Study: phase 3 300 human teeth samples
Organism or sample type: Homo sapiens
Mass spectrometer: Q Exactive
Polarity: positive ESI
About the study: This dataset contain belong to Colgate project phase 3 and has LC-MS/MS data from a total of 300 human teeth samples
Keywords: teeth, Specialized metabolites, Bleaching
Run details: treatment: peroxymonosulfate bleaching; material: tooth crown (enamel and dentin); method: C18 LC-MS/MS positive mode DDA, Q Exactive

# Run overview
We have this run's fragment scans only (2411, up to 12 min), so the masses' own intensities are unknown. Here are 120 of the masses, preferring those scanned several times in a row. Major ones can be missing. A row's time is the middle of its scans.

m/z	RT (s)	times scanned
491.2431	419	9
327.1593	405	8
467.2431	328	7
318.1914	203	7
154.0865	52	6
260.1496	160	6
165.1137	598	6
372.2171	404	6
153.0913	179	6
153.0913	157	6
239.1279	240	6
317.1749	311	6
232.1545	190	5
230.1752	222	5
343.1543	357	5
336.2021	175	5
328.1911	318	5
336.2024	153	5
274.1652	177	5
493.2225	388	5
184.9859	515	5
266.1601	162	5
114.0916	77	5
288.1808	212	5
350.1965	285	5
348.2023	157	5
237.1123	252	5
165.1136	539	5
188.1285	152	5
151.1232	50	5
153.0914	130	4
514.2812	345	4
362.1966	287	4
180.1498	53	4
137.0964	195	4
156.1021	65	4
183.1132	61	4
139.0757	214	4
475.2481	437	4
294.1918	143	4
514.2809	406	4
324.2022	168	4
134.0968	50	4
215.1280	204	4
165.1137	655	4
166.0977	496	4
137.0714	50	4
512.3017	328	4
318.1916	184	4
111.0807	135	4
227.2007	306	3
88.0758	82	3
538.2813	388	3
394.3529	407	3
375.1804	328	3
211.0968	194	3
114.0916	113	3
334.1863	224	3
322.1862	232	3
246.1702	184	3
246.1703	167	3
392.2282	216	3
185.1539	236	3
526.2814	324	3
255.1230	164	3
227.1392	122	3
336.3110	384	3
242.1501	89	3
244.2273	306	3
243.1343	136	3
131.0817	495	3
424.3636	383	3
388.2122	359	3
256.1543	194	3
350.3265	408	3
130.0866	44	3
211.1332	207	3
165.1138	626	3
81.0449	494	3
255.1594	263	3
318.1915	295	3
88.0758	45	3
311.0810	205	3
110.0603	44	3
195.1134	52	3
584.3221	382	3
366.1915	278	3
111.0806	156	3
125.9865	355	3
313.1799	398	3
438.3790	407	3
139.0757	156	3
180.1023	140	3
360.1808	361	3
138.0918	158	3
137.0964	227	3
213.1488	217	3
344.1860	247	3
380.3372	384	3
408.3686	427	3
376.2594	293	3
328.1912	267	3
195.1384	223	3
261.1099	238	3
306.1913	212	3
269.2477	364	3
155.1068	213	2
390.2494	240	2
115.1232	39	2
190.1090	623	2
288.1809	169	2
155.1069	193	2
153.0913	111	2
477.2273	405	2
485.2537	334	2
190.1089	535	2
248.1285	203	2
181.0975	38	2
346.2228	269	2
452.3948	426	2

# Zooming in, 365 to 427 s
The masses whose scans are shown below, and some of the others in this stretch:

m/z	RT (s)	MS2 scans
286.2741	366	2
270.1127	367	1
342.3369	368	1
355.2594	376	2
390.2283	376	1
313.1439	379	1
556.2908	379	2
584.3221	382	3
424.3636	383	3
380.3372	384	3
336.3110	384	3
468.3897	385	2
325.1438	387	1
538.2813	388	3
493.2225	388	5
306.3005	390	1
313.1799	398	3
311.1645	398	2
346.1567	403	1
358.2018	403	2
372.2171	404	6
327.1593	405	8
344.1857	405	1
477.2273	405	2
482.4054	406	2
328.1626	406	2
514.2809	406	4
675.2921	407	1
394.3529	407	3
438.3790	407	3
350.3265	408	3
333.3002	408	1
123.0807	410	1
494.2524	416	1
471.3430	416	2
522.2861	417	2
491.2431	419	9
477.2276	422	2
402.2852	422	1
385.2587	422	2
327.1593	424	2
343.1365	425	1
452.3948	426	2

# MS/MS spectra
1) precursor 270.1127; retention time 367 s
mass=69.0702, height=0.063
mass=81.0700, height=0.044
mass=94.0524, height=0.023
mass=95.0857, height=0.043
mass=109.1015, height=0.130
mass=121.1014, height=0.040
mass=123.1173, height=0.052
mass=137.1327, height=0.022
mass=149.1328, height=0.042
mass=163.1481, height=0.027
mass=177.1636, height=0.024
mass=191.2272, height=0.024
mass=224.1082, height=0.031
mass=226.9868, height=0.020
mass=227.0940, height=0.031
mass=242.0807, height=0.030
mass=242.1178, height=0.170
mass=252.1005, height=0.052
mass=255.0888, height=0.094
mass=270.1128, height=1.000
C16H16NO3+; most likely C16H15NO3 as [M+H]+. No structure assigned.
Peak assignments: 270.1128 C16H16NO3+ precursor; 255.0888 C15H13NO3+•; 242.1178 C15H16NO2+ (loss of CO); 242.0807 C14H12NO3+ (loss of C2H4); 227.0940 C14H13NO2+•; 224.1082 C15H14NO+ (loss of CH2O2); 95.0857 C7H11+ (loss of C9H5NO3); 81.0700 C6H9+ (loss of C10H7NO3); 69.0702 C5H9+

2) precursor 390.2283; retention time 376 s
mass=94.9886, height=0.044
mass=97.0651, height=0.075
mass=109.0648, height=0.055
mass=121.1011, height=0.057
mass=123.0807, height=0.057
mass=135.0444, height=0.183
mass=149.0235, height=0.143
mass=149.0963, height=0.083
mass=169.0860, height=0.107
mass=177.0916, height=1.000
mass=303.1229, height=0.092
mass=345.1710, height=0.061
Tentative composition C22H32NO5+.
Peak assignments: 345.1710 C20H25O5+ (loss of C2H7N); 303.1229 C17H19O5+ (loss of C5H13N); 177.0916 C11H13O2+; 169.0860 C9H13O3+; 149.0963 C10H13O+; 149.0235 C8H5O3+; 135.0444 C8H7O2+; 121.1011 C9H13+; 109.0648 C7H9O+; 97.0651 C6H9O+

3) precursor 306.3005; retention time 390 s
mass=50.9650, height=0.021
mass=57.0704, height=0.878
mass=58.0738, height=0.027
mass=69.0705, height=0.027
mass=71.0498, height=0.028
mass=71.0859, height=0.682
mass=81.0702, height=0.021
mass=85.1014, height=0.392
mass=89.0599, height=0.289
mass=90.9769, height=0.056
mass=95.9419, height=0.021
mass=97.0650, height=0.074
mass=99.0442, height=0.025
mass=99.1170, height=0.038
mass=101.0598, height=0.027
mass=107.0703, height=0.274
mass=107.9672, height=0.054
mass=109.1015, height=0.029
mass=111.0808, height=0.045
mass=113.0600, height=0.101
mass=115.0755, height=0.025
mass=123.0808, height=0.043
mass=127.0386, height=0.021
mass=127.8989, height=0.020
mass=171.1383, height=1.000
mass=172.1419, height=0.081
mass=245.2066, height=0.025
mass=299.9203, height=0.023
C17H40NO3+; most likely C17H36O3 as [M+NH4]+. No structure assigned. Class: Organooxygen compounds.
Peak assignments: 111.0808 C7H11O+; 107.0703 C4H11O3+ (loss of C13H29N); 97.0650 C6H9O+; 85.1014 C6H13+; 71.0859 C5H11+; 57.0704 C4H9+
Ranked candidates for C17H36O3 [M+NH4]+: 2-[2-(11-methyldodecoxy)ethoxy]ethanol, CC(C)CCCCCCCCCCOCCOCCO: 7%; 2-(2-tridecoxyethoxy)ethanol, CCCCCCCCCCCCCOCCOCCO: 6%; other: 87%

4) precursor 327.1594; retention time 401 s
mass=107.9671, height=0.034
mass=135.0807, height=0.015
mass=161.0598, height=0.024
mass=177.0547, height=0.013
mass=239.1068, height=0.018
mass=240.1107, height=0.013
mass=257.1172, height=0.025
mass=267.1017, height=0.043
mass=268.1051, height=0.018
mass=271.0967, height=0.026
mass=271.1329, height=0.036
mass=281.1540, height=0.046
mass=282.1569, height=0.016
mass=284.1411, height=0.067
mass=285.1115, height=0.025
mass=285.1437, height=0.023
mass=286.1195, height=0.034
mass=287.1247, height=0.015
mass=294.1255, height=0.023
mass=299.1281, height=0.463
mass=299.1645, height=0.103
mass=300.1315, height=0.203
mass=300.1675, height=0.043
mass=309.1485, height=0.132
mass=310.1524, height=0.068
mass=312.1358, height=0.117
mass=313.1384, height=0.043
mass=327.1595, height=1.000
C20H23O4+; most likely C20H22O4 as [M+H]+. No structure assigned.
Peak assignments: 327.1595 C20H23O4+ precursor; 312.1358 C19H20O4+•; 309.1485 C20H21O3+ (loss of H2O); 299.1645 C19H23O3+ (loss of CO); 299.1281 C18H19O4+ (loss of C2H4); 284.1411 C18H20O3+•; 281.1540 C19H21O2+ (loss of CH2O2); 271.1329 C17H19O3+ (loss of C3H4O); 271.0967 C16H15O4+ (loss of C4H8); 267.1017 C17H15O3+ (loss of C3H8O); 257.1172 C16H17O3+ (loss of C4H6O); 161.0598 C10H9O2+ (loss of C10H14O2)

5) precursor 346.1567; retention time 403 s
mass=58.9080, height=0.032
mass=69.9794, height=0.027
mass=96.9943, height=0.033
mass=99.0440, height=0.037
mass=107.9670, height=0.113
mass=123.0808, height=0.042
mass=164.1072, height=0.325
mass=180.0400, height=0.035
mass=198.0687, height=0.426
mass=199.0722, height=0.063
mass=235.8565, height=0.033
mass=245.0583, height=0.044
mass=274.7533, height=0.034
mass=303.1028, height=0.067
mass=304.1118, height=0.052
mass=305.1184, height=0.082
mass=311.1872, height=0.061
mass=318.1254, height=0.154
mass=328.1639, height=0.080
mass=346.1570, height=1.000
C20H25ClNO2+; most likely C20H24ClNO2 as [M+H]+. No structure assigned. This scan alone may not settle the call.
Peak assignments: 346.1570 C20H25ClNO2+ precursor; 318.1254 C18H21ClNO2+ (loss of C2H4); 305.1184 C17H20ClNO2+•; 303.1028 C17H18ClNO2+•; 198.0687 C10H13ClNO+ (loss of C10H12O); 164.1072 C10H14NO+ (loss of C10H11ClO); 99.0440 C5H7O2+

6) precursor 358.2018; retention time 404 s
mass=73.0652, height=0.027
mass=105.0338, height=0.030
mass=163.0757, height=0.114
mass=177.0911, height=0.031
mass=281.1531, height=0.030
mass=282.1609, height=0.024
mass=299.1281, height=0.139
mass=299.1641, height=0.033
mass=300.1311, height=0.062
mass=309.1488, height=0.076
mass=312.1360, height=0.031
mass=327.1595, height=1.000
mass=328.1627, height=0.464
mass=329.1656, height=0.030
Tentative composition C21H28NO4+.
Peak assignments: 327.1595 C20H23O4+ (loss of CH5N); 309.1488 C20H21O3+; 299.1281 C18H19O4+ (loss of C3H9N); 163.0757 C10H11O2+ (loss of C11H17NO2)

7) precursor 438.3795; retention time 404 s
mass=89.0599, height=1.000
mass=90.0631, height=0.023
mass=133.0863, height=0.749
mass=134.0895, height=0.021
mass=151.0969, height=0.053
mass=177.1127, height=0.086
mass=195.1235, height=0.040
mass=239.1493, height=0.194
C23H52NO6+; most likely C23H48O6 as [M+NH4]+. No structure assigned. Class: Organooxygen compounds.
Peak assignments: 239.1493 C10H23O6+ (loss of C13H29N); 195.1235 C8H19O5+; 151.0969 C6H15O4+
Ranked candidates for C23H48O6 [M+NH4]+: 2-[2-[2-[2-(2-tridecoxyethoxy)ethoxy]ethoxy]ethoxy]ethanol, CCCCCCCCCCCCCOCCOCCOCCOCCOCCO: 13%; CCCCCCCCCCCC(C)OCCOCCOCCOCCOCCO (in silico): 8%; CCCCCCCC(CCCCC)OCCOCCOCCOCCOCCO: 3%; other: 76%

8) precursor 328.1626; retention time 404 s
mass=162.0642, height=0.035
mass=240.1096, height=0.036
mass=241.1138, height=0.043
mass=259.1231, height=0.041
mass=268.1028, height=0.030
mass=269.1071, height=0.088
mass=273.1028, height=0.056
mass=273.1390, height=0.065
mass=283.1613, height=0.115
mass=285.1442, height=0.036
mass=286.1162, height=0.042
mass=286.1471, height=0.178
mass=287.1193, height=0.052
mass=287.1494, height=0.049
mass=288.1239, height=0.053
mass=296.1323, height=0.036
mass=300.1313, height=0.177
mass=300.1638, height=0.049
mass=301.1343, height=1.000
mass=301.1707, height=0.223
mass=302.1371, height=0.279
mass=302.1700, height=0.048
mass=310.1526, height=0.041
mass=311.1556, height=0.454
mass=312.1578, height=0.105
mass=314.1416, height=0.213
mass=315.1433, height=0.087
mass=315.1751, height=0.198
Tentative composition C20H23O4+. What was isolated is the M+1 isotope of that ion.

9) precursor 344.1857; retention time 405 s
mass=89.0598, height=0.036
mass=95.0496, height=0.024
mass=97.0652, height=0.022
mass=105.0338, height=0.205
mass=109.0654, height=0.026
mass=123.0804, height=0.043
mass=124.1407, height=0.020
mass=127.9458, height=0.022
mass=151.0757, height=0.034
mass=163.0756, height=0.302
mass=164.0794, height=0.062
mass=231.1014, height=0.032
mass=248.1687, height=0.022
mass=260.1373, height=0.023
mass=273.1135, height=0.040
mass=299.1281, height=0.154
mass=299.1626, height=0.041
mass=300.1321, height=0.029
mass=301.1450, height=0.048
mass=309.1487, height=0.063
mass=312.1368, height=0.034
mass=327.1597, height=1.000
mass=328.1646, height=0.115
Elutes with scan 4, and the two masses fit one molecule, C20H22O4, as [M+H]+ there and [M+NH4]+ here. The ion is then C20H26NO4+.
Peak assignments: 327.1597 C20H23O4+ (loss of NH3); 309.1487 C20H21O3+ (loss of H2O + NH3); 301.1450 C18H21O4+ (loss of C2H5N); 299.1281 C18H19O4+ (loss of C2H7N); 273.1135 C16H17O4+ (loss of C4H9N); 163.0756 C10H11O2+ (loss of C10H15NO2); 105.0338 C7H5O+

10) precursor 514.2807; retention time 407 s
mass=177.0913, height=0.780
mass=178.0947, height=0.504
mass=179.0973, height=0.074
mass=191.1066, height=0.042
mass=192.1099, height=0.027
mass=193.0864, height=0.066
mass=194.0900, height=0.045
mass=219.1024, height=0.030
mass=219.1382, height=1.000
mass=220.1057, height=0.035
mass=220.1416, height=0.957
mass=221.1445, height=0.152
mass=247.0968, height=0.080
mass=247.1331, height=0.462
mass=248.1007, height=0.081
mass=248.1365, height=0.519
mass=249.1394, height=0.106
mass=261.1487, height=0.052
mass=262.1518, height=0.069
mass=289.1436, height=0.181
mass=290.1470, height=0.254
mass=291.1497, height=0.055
The ion is C29H40NO7+. This scan alone may not settle the call. Some main peaks are unassigned, so the spectrum may be mixed.

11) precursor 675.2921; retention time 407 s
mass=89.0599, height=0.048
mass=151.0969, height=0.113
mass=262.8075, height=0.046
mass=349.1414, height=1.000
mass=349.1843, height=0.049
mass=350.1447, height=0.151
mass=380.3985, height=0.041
Appears at about the same time as scan 4, and the two masses fit one molecule, C20H22O4, as [M+H]+ there and [2M+Na]+ here. Going by this scan only: Small ions: 151.0969 C6H15O4+. Candidate ion formulas, none certain: C37H43N2O10+, score 0.16. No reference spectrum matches.

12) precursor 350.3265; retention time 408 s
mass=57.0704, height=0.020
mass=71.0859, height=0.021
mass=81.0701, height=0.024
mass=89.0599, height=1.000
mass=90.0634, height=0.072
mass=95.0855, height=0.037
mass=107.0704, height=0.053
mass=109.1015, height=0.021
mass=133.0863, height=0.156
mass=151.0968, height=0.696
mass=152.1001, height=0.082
Tentatively 2-[2-(2-tridecoxyethoxy)ethoxy]ethanol, CCCCCCCCCCCCCOCCOCCOCCO or a related isomer (C19H40O4, [M+NH4]+). Class: Organooxygen compounds.
Peak assignments: 151.0968 C6H15O4+ (loss of C13H29N); 107.0704 C4H11O3+

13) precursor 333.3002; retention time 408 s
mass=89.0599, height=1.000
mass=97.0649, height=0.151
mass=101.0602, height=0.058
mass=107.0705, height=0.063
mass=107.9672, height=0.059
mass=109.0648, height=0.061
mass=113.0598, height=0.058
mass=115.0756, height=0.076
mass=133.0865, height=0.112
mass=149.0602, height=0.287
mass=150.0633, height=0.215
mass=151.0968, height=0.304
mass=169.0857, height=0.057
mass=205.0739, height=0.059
Elutes with scan 12, and the two masses fit one molecule, C19H40O4, as [M+NH4]+ there and [M+H]+ here. Tentatively 2-[2-(2-tridecoxyethoxy)ethoxy]ethanol, CCCCCCCCCCCCCOCCOCCOCCO or a related isomer (C19H40O4, [M+H]+). Class: Organooxygen compounds.
Peak assignments: 151.0968 C6H15O4+ (loss of C13H26); 115.0756 C6H11O2+; 113.0598 C6H9O2+; 109.0648 C7H9O+; 107.0705 C4H11O3+; 101.0602 C5H9O2+; 97.0649 C6H9O+

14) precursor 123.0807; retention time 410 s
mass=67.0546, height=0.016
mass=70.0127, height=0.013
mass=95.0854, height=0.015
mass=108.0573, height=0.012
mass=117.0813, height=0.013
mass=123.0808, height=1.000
C8H11O+; most likely C8H10O as [M+H]+. No structure assigned.
Peak assignments: 108.0573 C7H8O+•; 95.0854 C7H11+ (loss of CO); 67.0546 C5H7+ (loss of C3H4O)
Ranked candidates for C8H10O [M+H]+: 4-ethylidene-3-methylcyclopent-2-en-1-one, CC=C1CC(=O)C=C1C: 26%; 1-cyclopent-2-en-1-ylprop-2-en-1-one, C=CC(=O)C1C=CCC1: 23%; 4-ethyl-2-methylcyclopenta-2,3-dien-1-one, CCC1=C=C(C)C(=O)C1: 8%; other: 43%

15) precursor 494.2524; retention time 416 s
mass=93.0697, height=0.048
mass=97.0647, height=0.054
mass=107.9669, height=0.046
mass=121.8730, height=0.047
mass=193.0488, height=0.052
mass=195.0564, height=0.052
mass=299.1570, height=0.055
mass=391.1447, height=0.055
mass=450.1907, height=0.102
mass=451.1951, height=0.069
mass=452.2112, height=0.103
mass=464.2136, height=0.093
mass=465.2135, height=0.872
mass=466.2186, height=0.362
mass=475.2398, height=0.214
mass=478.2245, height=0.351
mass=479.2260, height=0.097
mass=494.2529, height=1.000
Small ions: 97.0647 C6H9O+, 93.0697 C7H9+. No confident formula. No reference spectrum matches.

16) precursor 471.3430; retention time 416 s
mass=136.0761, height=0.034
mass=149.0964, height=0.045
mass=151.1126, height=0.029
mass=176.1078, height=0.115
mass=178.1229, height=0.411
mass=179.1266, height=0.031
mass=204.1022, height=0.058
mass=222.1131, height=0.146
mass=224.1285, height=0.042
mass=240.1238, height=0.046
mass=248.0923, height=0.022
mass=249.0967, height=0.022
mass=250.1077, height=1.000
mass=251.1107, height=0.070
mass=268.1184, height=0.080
Tentative composition C25H47N2O6+. This ion alone may not settle the call.
Peak assignments: 250.1077 C13H16NO4+; 240.1238 C12H18NO4+; 224.1285 C12H18NO3+; 222.1131 C12H16NO3+; 204.1022 C12H14NO2+; 178.1229 C11H16NO+; 176.1078 C11H14NO+; 149.0964 C10H13O+

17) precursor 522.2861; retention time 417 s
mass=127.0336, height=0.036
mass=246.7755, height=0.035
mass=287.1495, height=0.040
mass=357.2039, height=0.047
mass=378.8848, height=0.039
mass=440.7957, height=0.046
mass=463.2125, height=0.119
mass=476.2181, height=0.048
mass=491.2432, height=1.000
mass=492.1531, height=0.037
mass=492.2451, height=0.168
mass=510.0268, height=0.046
Neutral losses: CH5N to 491.2432, C3H9N to 463.2125. No confident formula. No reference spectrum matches.

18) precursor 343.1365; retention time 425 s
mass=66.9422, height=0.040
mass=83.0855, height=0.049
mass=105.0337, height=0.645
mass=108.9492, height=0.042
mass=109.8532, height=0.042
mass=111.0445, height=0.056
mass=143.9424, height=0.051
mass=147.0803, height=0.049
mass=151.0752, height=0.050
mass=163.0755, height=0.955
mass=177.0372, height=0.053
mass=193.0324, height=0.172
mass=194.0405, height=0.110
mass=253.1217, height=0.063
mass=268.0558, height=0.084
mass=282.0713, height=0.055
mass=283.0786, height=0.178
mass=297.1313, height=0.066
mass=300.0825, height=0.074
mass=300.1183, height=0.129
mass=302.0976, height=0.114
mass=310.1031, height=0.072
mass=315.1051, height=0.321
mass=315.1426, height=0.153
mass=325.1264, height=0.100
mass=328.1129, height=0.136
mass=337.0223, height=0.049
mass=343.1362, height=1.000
Reads as calcium adduct ion (CaC14H27N2O3S+).

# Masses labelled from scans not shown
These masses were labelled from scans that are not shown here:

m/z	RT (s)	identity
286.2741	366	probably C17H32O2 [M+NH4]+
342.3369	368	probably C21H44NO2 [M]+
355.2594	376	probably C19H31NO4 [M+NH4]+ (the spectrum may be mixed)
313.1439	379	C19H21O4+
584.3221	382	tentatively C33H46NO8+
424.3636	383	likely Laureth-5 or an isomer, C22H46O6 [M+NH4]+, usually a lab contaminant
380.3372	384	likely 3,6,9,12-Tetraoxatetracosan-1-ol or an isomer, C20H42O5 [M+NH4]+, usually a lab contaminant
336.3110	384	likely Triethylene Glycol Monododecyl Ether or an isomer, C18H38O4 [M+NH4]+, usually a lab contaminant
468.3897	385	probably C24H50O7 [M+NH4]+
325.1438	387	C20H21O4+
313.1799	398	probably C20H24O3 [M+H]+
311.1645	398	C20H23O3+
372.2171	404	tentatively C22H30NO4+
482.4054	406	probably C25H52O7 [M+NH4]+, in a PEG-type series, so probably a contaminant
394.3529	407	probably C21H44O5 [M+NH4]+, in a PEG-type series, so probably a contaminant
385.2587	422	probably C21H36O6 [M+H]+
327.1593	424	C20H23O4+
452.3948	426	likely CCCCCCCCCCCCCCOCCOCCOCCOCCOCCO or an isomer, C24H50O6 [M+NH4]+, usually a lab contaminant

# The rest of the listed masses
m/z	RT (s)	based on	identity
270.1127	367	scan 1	probably C16H15NO3 [M+H]+
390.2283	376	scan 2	tentatively C22H32NO5+
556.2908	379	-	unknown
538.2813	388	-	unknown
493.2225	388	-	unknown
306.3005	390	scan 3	probably C17H36O3 [M+NH4]+, in a PEG-type series, so probably a contaminant
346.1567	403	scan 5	probably C20H24ClNO2 [M+H]+
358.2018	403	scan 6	tentatively C21H28NO4+
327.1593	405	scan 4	probably C20H22O4 [M+H]+
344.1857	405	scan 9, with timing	probably [M+NH4]+ of the molecule that gives 327.1593 (C20H22O4)
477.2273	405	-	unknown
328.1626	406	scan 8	perhaps an isotope peak of C20H23O4+
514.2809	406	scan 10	probably C29H40NO7+ (the spectrum may be mixed)
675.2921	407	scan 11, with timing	probably [2M+Na]+ of the molecule that gives 327.1593 (C20H22O4)
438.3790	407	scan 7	probably C23H48O6 [M+NH4]+, in a PEG-type series, so probably a contaminant
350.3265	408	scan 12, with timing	probably [M+NH4]+ of the molecule that gives 333.3002 (tentatively 2-[2-(2-tridecoxyethoxy)ethoxy]ethanol or an isomer), usually a lab contaminant
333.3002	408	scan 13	tentatively 2-[2-(2-tridecoxyethoxy)ethoxy]ethanol or an isomer, C19H40O4 [M+H]+, usually a lab contaminant
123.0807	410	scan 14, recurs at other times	probably C8H10O [M+H]+ (perhaps background, or a peak's tail)
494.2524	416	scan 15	unknown
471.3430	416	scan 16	tentatively C25H47N2O6+
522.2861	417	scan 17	unknown
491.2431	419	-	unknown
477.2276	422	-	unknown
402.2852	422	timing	probably [M+NH4]+ of the molecule that gives 385.2587 (C21H36O6)
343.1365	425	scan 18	probably a calcium adduct ion

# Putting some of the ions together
- At 405 s, 3 masses probably come from one molecule, C20H22O4: 327.1593 [M+H]+, 344.1857 [M+NH4]+ and 675.2921 [2M+Na]+.
- At 408 s, 2 masses probably come from one molecule, tentatively 2-[2-(2-tridecoxyethoxy)ethoxy]ethanol or an isomer (C19H40O4), usually a lab contaminant: 333.3002 [M+H]+ and 350.3265 [M+NH4]+.
- At 422 s, 2 masses probably come from one molecule, C21H36O6: 385.2587 [M+H]+ and 402.2852 [M+NH4]+.